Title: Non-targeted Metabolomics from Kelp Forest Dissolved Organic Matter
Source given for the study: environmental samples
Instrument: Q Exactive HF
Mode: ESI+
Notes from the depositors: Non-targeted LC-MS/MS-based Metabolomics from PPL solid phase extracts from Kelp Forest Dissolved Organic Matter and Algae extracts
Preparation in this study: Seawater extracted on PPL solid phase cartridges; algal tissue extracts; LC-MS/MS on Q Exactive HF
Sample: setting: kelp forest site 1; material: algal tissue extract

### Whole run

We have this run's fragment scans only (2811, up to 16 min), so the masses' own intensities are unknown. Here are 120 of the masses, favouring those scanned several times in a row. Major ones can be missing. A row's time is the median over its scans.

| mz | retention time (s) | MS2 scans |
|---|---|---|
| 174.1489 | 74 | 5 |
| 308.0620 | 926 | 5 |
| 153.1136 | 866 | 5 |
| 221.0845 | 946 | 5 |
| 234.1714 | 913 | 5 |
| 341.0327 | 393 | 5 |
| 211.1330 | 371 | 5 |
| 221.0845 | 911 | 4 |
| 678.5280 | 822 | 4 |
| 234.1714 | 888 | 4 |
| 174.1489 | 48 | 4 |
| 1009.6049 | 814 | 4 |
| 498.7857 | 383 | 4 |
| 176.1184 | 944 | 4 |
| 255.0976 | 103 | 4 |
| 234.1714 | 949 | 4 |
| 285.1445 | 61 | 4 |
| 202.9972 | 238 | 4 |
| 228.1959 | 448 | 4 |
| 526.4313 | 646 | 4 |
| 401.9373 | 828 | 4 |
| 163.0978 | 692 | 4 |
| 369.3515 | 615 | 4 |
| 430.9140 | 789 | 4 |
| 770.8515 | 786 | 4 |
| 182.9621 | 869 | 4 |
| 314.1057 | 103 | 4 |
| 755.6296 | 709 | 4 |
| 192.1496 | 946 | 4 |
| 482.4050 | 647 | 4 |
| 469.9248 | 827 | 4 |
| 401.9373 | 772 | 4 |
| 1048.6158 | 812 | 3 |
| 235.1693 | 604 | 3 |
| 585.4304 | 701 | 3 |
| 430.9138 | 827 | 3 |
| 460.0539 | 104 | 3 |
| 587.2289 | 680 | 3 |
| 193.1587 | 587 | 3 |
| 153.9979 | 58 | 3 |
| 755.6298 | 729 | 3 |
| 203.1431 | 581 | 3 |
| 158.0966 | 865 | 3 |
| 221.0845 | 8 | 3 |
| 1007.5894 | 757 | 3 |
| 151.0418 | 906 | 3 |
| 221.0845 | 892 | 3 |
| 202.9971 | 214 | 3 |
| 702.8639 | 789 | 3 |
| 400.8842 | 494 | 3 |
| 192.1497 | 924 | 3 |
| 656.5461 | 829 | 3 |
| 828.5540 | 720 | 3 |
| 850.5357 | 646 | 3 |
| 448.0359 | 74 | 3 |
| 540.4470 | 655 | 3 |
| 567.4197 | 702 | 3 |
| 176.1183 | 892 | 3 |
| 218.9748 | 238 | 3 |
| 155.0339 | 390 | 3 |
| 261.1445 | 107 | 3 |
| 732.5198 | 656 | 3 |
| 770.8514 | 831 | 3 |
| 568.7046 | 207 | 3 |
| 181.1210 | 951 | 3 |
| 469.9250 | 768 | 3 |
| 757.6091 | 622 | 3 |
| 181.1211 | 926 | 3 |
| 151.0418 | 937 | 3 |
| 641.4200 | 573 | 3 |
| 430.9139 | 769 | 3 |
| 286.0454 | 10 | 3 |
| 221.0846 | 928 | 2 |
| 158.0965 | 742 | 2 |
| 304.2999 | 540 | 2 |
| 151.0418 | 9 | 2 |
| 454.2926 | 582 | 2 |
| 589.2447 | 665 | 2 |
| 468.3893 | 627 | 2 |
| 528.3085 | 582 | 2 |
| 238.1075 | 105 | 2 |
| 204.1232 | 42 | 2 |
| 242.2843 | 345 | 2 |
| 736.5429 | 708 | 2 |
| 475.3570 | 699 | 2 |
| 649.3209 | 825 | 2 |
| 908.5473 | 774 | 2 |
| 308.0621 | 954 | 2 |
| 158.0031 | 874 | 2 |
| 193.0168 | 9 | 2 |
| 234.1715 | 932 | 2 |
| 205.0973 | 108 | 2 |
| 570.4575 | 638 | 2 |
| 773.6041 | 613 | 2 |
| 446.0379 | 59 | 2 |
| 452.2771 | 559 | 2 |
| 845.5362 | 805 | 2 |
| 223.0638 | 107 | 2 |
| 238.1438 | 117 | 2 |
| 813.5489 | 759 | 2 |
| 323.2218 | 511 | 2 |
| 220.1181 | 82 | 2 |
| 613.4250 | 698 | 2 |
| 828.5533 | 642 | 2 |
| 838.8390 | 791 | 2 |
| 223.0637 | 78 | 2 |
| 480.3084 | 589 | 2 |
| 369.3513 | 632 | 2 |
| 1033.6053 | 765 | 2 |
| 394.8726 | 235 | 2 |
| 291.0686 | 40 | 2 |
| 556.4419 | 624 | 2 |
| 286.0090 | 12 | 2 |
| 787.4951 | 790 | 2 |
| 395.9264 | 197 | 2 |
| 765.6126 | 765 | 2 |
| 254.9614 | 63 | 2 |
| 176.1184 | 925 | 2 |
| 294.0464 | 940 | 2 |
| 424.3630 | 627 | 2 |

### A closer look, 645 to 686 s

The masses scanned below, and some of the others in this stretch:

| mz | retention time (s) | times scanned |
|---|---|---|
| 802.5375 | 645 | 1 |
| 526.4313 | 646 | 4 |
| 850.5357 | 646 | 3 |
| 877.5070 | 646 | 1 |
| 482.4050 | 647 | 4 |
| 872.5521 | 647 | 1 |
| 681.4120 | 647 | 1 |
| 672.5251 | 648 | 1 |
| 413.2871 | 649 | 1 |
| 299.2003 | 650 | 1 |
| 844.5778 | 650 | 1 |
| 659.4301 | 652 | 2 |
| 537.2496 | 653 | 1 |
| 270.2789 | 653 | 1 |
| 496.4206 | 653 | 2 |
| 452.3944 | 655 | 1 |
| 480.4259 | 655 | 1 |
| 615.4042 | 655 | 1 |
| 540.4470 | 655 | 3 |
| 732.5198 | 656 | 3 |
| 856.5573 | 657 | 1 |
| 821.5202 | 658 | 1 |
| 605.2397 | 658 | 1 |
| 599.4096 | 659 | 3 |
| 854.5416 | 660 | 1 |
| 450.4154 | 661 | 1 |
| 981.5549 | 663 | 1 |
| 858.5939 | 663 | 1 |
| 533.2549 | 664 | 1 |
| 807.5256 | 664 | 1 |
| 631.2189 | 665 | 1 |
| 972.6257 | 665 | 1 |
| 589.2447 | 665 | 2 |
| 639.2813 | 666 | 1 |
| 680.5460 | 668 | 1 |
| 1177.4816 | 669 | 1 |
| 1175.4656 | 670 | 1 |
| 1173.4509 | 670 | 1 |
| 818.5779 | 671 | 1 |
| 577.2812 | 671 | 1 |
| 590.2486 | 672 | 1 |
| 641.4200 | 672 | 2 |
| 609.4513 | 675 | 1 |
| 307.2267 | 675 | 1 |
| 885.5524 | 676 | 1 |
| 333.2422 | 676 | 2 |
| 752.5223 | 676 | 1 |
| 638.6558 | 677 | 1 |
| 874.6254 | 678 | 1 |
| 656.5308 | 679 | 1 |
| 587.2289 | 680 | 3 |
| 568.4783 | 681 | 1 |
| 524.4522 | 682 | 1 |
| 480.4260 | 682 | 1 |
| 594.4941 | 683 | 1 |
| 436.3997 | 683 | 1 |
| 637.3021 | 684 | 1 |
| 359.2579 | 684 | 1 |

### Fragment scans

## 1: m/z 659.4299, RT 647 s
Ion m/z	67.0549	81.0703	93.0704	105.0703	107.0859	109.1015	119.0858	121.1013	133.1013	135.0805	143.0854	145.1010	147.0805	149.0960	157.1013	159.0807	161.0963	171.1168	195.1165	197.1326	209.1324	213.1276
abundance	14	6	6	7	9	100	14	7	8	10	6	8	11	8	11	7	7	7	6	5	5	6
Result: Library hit: Fucoxanthin; C42H58O6; [M+H]+; O1C2(C)CC(O)CC(C)(C)C12CC(=O)C(C)=CC=CC(C)=CC=CC=C(C)C=CC=C(C)C=C=C1C(C)(C)CC(OC(C)=O)CC1(C)O. Class: Lipids and lipid-like molecules / Prenol lipids.
Peaks:
213.1276 C15H17O+
209.1324 C16H17+
197.1326 C15H17+
195.1165 C15H15+
171.1168 C13H15+
161.0963 C11H13O+
159.0807 C11H11O+
157.1013 C12H13+
149.0960 C10H13O+
147.0805 C10H11O+
145.1010 C11H13+
143.0854 C11H11+
135.0805 C9H11O+
133.1013 C10H13+
121.1013 C9H13+
119.0858 C9H11+
109.1015 C8H13+
107.0859 C8H11+
105.0703 C8H9+
93.0704 C7H9+
81.0703 C6H9+
67.0549 C5H7+

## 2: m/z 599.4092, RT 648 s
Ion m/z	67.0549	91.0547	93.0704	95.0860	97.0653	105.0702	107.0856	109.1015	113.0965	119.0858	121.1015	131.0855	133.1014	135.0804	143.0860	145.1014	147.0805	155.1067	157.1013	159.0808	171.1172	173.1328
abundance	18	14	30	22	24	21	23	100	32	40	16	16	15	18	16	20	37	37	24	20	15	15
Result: Composition C40H55O4+; not identified further. (p = 0.92). Likely class: Prenol lipids.
Peaks:
173.1328 C13H17+
171.1172 C13H15+
159.0808 C11H11O+
157.1013 C12H13+
155.1067 C9H15O2+
147.0805 C10H11O+
145.1014 C11H13+
143.0860 C11H11+
135.0804 C9H11O+
133.1014 C10H13+
131.0855 C10H11+
121.1015 C9H13+
119.0858 C9H11+
113.0965 C7H13O+
109.1015 C8H13+
107.0856 C8H11+
105.0702 C8H9+
97.0653 C6H9O+
95.0860 C7H11+
93.0704 C7H9+
91.0547 C7H7+
67.0549 C5H7+

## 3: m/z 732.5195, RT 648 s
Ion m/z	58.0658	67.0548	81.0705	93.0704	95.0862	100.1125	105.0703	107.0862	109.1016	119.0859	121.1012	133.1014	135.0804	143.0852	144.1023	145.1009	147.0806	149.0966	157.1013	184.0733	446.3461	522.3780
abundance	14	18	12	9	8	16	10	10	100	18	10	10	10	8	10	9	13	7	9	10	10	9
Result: Tentative composition C46H70NO6+. (p = 0.78).
Peaks:
157.1013 C12H13+
149.0966 C10H13O+
147.0806 C10H11O+
145.1009 C11H13+
143.0852 C11H11+
135.0804 C9H11O+
133.1014 C10H13+
121.1012 C9H13+
119.0859 C9H11+
109.1016 C8H13+
107.0862 C8H11+
105.0703 C8H9+
95.0862 C7H11+
93.0704 C7H9+
81.0705 C6H9+
67.0548 C5H7+

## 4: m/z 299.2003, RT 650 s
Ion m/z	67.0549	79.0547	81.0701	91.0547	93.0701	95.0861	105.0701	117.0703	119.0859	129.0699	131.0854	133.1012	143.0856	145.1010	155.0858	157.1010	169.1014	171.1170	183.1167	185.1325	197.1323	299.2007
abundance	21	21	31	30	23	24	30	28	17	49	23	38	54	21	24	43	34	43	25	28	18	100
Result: Composition C20H27O2+; not identified further. (p = 1.00).
Peaks:
299.2007 C20H27O2+ (precursor)
197.1323 C15H17+
185.1325 C14H17+
183.1167 C14H15+
171.1170 C13H15+
169.1014 C13H13+
157.1010 C12H13+
155.0858 C12H11+
145.1010 C11H13+
143.0856 C11H11+
133.1012 C10H13+
131.0854 C10H11+
129.0699 C10H9+
119.0859 C9H11+
117.0703 C9H9+
105.0701 C8H9+
95.0861 C7H11+
93.0701 C7H9+
91.0547 C7H7+
81.0701 C6H9+
79.0547 C6H7+
67.0549 C5H7+

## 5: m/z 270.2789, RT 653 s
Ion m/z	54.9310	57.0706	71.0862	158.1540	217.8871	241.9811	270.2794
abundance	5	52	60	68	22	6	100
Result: Likely formula C17H35NO ([M+H]+, ion C17H36NO+). (p = 0.96).
Peaks:
270.2794 C17H36NO+ (precursor)
158.1540 C9H20NO+
71.0862 C5H11+
57.0706 C4H9+
Structure candidates for C17H35NO [M+H]+, most likely first:
0.28 N,N-bis(2-ethylhexyl)formamide, CCCCC(CC)CN(C=O)CC(CC)CCCC
0.06 N,N-dioctylformamide, CCCCCCCCN(C=O)CCCCCCCC
0.04 N-octylnonanamide, CCCCCCCCNC(=O)CCCCCCCC
0.62 none of these

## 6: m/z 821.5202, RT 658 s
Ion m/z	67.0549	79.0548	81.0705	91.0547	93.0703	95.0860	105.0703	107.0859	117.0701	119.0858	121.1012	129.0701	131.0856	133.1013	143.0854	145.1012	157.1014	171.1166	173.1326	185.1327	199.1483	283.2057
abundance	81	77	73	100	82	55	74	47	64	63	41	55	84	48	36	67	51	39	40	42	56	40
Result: Fragments with one fitting formula: 173.1326 C13H17+, 157.1014 C12H13+, 145.1012 C11H13+, 143.0854 C11H11+, 133.1013 C10H13+, 131.0856 C10H11+, 129.0701 C10H9+, 121.1012 C9H13+, 119.0858 C9H11+, 117.0701 C9H9+, 107.0859 C8H11+, 105.0703 C8H9+, 95.0860 C7H11+, 93.0703 C7H9+, 91.0547 C7H7+, 81.0705 C6H9+, 79.0548 C6H7+. Possible markers: 91.0547 (benzyl or tropylium).

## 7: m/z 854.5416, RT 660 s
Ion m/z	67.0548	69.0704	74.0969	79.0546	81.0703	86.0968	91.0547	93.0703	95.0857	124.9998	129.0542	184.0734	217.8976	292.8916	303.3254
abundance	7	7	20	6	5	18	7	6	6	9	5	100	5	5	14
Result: Fragments with one fitting formula: 95.0857 C7H11+, 93.0703 C7H9+, 91.0547 C7H7+, 86.0968 C5H12N+, 81.0703 C6H9+, 79.0546 C6H7+, 74.0969 C4H12N+, 69.0704 C5H9+, 67.0548 C5H7+.

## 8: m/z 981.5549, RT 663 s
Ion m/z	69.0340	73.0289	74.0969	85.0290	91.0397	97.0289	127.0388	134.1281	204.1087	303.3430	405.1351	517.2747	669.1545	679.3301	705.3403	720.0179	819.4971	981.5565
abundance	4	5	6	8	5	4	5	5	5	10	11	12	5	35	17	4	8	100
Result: Fragments with one fitting formula: 127.0388 C6H7O3+, 97.0289 C5H5O2+, 85.0290 C4H5O2+, 74.0969 C4H12N+, 73.0289 C3H5O2+, 69.0340 C4H5O+.

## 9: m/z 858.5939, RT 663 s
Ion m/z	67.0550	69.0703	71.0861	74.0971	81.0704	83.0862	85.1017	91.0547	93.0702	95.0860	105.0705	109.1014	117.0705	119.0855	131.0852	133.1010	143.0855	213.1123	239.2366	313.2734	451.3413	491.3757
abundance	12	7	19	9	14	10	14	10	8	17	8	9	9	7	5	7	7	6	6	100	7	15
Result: Fragments with one fitting formula: 143.0855 C11H11+, 119.0855 C9H11+, 117.0705 C9H9+, 109.1014 C8H13+, 105.0705 C8H9+, 95.0860 C7H11+, 93.0702 C7H9+, 91.0547 C7H7+, 85.1017 C6H13+, 83.0862 C6H11+, 81.0704 C6H9+, 71.0861 C5H11+, 69.0703 C5H9+.

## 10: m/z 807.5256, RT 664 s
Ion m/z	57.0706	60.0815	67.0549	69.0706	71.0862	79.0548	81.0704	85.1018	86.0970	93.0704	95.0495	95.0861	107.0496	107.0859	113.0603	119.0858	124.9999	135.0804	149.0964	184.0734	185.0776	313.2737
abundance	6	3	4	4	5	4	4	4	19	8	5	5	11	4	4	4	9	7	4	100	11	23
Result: Fragments with one fitting formula: 135.0804 C9H11O+, 107.0496 C7H7O+, 93.0704 C7H9+, 86.0970 C5H12N+.

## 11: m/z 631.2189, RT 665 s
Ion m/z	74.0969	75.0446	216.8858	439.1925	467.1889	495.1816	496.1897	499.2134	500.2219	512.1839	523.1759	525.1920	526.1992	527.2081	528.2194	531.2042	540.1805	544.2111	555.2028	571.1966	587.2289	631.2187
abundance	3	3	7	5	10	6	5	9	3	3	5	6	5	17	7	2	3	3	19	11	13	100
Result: Likely formula C36H30N4O7 ([M+H]+, ion C36H31N4O7+). (p = 0.91). Likely class: Tetrapyrroles and derivatives.
Peaks:
631.2187 C36H31N4O7+ (precursor)
587.2289 C35H31N4O5+
555.2028 C34H27N4O4+
544.2111 C33H28N4O4+•
531.2042 C32H27N4O4+
528.2194 C35H30NO4+
526.1992 C30H28N3O6+
523.1759 C32H27O7+
75.0446 C3H7O2+
74.0969 C4H12N+
Structure candidates for C36H30N4O7 [M+H]+, most likely first:
0.24 C=CC1=C(C(=O)OC)c2cc3[nH]c(cc4nc(c5c6[nH]c(cc1n2)c(C)c6C(=O)C5C(=O)OC)C(C=CC(=O)O)=C4C)c(C)c3C=C
0.09 C=CC1=C(C(=O)OC)c2cc3[nH]c(cc4nc(c5c6[nH]c(cc1n2)c(C)c6C(=O)C5C(=O)O)C(C=CC(=O)OC)=C4C)c(C)c3C=C (in silico)
0.04 C=CC1=C(C)C2=CC3=NC(=C4C5=NC(=C(C)C5=C(O)C4C(=O)OC)C=c4[nH]c(c(CC(=O)O)c4C=C)=CC1=N2)C(C=CC(=O)O)=C3C
0.63 none of these

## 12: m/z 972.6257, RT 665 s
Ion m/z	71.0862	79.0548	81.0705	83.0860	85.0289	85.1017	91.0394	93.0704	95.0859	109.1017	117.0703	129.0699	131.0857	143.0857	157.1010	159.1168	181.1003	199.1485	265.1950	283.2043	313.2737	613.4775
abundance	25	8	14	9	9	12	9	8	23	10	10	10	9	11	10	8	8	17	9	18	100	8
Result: Fragments with one fitting formula: 159.1168 C12H15+, 143.0857 C11H11+, 131.0857 C10H11+, 129.0699 C10H9+, 117.0703 C9H9+, 109.1017 C8H13+, 95.0859 C7H11+, 93.0704 C7H9+, 91.0394 C3H7O3+, 85.1017 C6H13+, 85.0289 C4H5O2+, 83.0860 C6H11+, 81.0705 C6H9+, 79.0548 C6H7+, 71.0862 C5H11+.

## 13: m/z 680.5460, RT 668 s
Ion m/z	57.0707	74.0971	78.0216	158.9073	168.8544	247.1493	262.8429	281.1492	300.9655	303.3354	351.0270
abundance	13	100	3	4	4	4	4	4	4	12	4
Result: Tentative composition C40H74NO7+. (p = 0.65).
Peaks:
57.0707 C4H9+

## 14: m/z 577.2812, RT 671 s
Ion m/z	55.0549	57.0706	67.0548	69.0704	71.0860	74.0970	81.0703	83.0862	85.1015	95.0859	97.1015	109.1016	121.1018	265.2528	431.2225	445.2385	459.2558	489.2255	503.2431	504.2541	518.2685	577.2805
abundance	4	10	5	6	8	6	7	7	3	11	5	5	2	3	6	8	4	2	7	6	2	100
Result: Fragments with one fitting formula: 121.1018 C9H13+, 109.1016 C8H13+, 97.1015 C7H13+, 95.0859 C7H11+, 85.1015 C6H13+, 83.0862 C6H11+, 81.0703 C6H9+, 74.0970 C4H12N+, 71.0860 C5H11+, 69.0704 C5H9+, 67.0548 C5H7+.

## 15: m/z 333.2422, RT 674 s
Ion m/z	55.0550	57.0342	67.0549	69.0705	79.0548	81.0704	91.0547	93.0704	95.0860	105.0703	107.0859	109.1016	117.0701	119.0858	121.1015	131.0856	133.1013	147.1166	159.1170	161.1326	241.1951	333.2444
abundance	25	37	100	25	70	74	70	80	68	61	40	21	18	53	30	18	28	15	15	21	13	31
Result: Composition C21H33O3+; not identified further. (p = 1.00).
Peaks:
333.2444 C21H33O3+ (precursor)
241.1951 C18H25+
161.1326 C12H17+
159.1170 C12H15+
147.1166 C11H15+
133.1013 C10H13+
131.0856 C10H11+
121.1015 C9H13+
119.0858 C9H11+
117.0701 C9H9+
109.1016 C8H13+
107.0859 C8H11+
105.0703 C8H9+
95.0860 C7H11+
93.0704 C7H9+
91.0547 C7H7+
81.0704 C6H9+
79.0548 C6H7+
69.0705 C5H9+
67.0549 C5H7+
57.0342 C3H5O+
55.0550 C4H7+

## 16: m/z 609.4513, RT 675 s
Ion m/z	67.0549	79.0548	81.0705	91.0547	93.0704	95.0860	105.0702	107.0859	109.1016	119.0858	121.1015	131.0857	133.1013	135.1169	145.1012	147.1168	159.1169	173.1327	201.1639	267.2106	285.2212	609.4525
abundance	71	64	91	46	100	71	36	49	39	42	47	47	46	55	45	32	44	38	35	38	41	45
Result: Level 3: related to DG 36:6, with -H4 (-4.0313 Da). Likely C39H60O5, observed as [M+H]+. Reads as four fewer hydrogens (two more double bonds or rings). The link is tentative.
Peaks:
609.4525 C39H61O5+ (precursor)
201.1639 C15H21+
173.1327 C13H17+
159.1169 C12H15+
147.1168 C11H15+
145.1012 C11H13+
135.1169 C10H15+
133.1013 C10H13+
131.0857 C10H11+
121.1015 C9H13+
119.0858 C9H11+
109.1016 C8H13+
107.0859 C8H11+
105.0702 C8H9+
95.0860 C7H11+
93.0704 C7H9+
91.0547 C7H7+
81.0705 C6H9+
79.0548 C6H7+
67.0549 C5H7+

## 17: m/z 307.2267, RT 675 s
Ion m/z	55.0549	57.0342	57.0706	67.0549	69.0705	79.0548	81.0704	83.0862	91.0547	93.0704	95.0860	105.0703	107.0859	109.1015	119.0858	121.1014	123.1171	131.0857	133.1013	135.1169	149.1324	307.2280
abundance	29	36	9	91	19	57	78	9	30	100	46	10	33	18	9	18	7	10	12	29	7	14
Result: Composition C19H31O3+; not identified further. (p = 1.00).
Peaks:
307.2280 C19H31O3+ (precursor)
149.1324 C11H17+
135.1169 C10H15+
133.1013 C10H13+
131.0857 C10H11+
123.1171 C9H15+
121.1014 C9H13+
119.0858 C9H11+
109.1015 C8H13+
107.0859 C8H11+
105.0703 C8H9+
95.0860 C7H11+
93.0704 C7H9+
91.0547 C7H7+
83.0862 C6H11+
81.0704 C6H9+
79.0548 C6H7+
69.0705 C5H9+
67.0549 C5H7+
57.0706 C4H9+
57.0342 C3H5O+
55.0549 C4H7+

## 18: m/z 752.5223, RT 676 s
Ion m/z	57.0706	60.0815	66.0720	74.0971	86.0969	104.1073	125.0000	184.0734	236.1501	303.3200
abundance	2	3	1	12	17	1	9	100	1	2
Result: Fragments are those of a phosphatidylcholine. Mass fits PC 34:5, C42H74NO8P, as [M+H]+. Sum composition; the individual chains are not resolved.
Peaks:
184.0734 C5H15NO4P+
125.0000 C2H6O4P+
86.0969 C5H12N+
74.0971 C4H12N+

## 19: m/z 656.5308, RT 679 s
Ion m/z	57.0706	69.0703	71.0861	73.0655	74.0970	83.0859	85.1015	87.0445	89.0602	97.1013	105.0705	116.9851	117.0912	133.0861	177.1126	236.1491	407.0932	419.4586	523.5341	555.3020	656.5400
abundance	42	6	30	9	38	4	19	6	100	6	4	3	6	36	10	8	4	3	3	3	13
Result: Composition C34H74NO10+; not identified further. (p = 1.00). Likely class: Organooxygen compounds.
Peaks:
656.5400 C34H74NO10+ (precursor)
236.1491 C10H22NO5+
117.0912 C6H13O2+
97.1013 C7H13+
87.0445 C4H7O2+
85.1015 C6H13+
83.0859 C6H11+
73.0655 C4H9O+
71.0861 C5H11+
69.0703 C5H9+
57.0706 C4H9+

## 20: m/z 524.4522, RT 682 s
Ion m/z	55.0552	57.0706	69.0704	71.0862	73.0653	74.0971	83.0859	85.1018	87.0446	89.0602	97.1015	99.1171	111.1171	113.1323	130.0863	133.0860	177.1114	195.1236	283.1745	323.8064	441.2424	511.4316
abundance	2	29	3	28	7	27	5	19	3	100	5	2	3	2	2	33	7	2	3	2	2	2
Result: Composition C28H62NO7+; not identified further. (p = 0.99). Likely class: Organooxygen compounds.
Peaks:
97.1015 C7H13+
85.1018 C6H13+
83.0859 C6H11+
73.0653 C4H9O+
71.0862 C5H11+
57.0706 C4H9+

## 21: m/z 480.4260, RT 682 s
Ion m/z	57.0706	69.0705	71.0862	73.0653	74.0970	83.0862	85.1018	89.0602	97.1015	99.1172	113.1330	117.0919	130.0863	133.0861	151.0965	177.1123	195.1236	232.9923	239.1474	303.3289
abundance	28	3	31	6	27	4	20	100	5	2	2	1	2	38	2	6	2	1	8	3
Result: Composition C26H58NO6+; not identified further. (p = 0.98). Likely class: Organooxygen compounds.
Peaks:
97.1015 C7H13+
85.1018 C6H13+
73.0653 C4H9O+
71.0862 C5H11+
57.0706 C4H9+

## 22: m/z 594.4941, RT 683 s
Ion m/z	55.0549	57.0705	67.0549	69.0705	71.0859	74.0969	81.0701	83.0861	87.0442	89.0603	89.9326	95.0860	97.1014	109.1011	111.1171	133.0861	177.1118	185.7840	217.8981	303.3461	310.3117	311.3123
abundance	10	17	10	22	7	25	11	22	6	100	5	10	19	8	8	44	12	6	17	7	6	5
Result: Composition C32H68NO8+; not identified further. (p = 0.91). Likely class: Organooxygen compounds.
Peaks:
310.3117 C20H40NO+
111.1171 C8H15+
109.1011 C8H13+
97.1014 C7H13+
95.0860 C7H11+
87.0442 C4H7O2+
83.0861 C6H11+
81.0701 C6H9+
71.0859 C5H11+
69.0705 C5H9+
67.0549 C5H7+
57.0705 C4H9+
55.0549 C4H7+

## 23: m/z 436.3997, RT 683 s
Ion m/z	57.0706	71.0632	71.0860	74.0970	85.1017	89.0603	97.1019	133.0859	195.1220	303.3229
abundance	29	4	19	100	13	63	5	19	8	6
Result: Composition C24H54NO5+; not identified further. (p = 0.99). Likely class: Organooxygen compounds.
Peaks:
97.1019 C7H13+
85.1017 C6H13+
71.0860 C5H11+
57.0706 C4H9+

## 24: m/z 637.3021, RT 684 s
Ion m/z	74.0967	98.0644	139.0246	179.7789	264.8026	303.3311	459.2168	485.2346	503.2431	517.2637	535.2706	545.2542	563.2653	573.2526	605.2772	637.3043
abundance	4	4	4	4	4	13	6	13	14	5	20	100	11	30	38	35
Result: Likely formula C37H40N4O6 ([M+H]+, ion C37H41N4O6+). (p = 0.97). Likely class: Tetrapyrroles and derivatives.
Peaks:
637.3043 C37H41N4O6+ (precursor)
605.2772 C36H37N4O5+
563.2653 C34H35N4O4+
545.2542 C31H35N3O6+•
535.2706 C33H35N4O3+
503.2431 C31H35O6+
459.2168 C29H31O5+
Structure candidates for C37H40N4O6 [M+H]+, most likely first:
0.26 C=Cc1c(C)c2cc3nc(c(CC(=O)OC)c4nc(cc5[nH]c(cc1[nH]2)c(C)c5CC)C(C)=C4C(=O)OC)C(=CCC(=O)OC)C3C
0.03 C=Cc1c(C)c2cc3nc(c(CCC(=O)OC)c4nc(cc5[nH]c(cc1[nH]2)c(C)c5CC)C(C)=C4C(=O)OC)C(CCC(=O)O)=C3C
0.71 none of these

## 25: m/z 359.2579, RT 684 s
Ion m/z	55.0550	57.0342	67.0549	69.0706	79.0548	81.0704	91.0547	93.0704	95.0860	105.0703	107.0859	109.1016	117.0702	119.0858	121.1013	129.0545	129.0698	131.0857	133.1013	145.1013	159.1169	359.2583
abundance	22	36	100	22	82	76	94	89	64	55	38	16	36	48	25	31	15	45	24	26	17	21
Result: Composition C23H35O3+; not identified further. (p = 1.00).
Peaks:
359.2583 C23H35O3+ (precursor)
159.1169 C12H15+
145.1013 C11H13+
133.1013 C10H13+
131.0857 C10H11+
129.0698 C10H9+
129.0545 C6H9O3+
121.1013 C9H13+
119.0858 C9H11+
117.0702 C9H9+
109.1016 C8H13+
107.0859 C8H11+
105.0703 C8H9+
95.0860 C7H11+
93.0704 C7H9+
91.0547 C7H7+
81.0704 C6H9+
79.0548 C6H7+
69.0706 C5H9+
67.0549 C5H7+
57.0342 C3H5O+
55.0550 C4H7+

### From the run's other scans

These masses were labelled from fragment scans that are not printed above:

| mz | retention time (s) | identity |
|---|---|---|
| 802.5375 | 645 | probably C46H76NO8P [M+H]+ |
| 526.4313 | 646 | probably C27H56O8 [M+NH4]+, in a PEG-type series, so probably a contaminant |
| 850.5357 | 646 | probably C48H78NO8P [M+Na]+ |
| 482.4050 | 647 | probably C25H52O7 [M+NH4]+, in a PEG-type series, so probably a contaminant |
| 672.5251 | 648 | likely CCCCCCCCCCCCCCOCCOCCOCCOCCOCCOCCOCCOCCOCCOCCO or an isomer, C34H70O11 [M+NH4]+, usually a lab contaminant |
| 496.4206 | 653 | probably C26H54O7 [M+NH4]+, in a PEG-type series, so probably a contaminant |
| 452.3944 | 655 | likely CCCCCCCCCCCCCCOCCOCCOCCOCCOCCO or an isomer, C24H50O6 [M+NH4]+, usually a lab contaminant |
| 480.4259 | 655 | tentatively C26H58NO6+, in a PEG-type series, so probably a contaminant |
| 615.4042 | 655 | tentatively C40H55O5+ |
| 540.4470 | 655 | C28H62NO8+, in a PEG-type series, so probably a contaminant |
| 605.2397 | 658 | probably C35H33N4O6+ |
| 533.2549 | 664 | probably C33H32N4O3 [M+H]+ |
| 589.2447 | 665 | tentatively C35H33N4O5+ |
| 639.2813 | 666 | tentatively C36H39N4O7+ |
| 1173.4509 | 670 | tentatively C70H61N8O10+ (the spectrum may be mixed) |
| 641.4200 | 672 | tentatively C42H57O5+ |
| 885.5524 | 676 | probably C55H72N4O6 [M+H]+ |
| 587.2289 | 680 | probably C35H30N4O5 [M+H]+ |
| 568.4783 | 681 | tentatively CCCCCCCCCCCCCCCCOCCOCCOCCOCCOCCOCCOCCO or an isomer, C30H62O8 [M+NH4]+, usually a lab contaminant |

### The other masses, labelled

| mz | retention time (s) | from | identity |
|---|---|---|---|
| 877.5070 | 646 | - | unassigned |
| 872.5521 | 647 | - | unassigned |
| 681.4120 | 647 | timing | probably [M+Na]+ of the molecule that gives 659.4301 (putatively Fucoxanthin) |
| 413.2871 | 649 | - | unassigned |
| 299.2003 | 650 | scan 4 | C20H27O2+ |
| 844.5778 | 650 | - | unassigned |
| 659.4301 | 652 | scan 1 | putatively Fucoxanthin, C42H58O6 [M+H]+ |
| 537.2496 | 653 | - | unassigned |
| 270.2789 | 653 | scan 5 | probably C17H35NO [M+H]+ |
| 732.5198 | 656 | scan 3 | tentatively C46H70NO6+ |
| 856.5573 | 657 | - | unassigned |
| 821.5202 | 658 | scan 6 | unassigned |
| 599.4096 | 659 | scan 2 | C40H55O4+ |
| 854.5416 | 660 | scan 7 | unassigned |
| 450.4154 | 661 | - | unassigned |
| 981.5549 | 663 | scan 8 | unassigned |
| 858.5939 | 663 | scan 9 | unassigned |
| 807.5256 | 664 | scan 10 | unassigned |
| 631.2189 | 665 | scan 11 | probably C36H30N4O7 [M+H]+ |
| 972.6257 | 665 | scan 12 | unassigned |
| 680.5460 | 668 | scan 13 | tentatively C40H74NO7+ |
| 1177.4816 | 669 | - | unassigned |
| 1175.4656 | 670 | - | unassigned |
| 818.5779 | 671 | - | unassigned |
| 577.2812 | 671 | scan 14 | unassigned |
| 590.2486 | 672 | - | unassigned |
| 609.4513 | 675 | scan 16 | probably C39H60O5 [M+H]+ |
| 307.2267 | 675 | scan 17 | C19H31O3+ |
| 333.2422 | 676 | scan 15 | C21H33O3+ |
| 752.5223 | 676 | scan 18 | PC 34:5, C42H74NO8P [M+H]+ |
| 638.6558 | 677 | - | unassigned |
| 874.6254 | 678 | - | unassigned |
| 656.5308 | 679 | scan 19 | C34H74NO10+, in a PEG-type series, so probably a contaminant |
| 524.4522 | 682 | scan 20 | C28H62NO7+, in a PEG-type series, so probably a contaminant |
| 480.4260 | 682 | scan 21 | C26H58NO6+, in a PEG-type series, so probably a contaminant |
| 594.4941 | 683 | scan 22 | C32H68NO8+ |
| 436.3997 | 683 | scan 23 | C24H54NO5+, in a PEG-type series, so probably a contaminant |
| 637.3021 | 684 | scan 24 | probably C37H40N4O6 [M+H]+ |
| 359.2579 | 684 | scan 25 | C23H35O3+ |

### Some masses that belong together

- At 652 s, 2 masses probably come from one molecule, putatively Fucoxanthin (C42H58O6): 659.4301 [M+H]+ and 681.4120 [M+Na]+.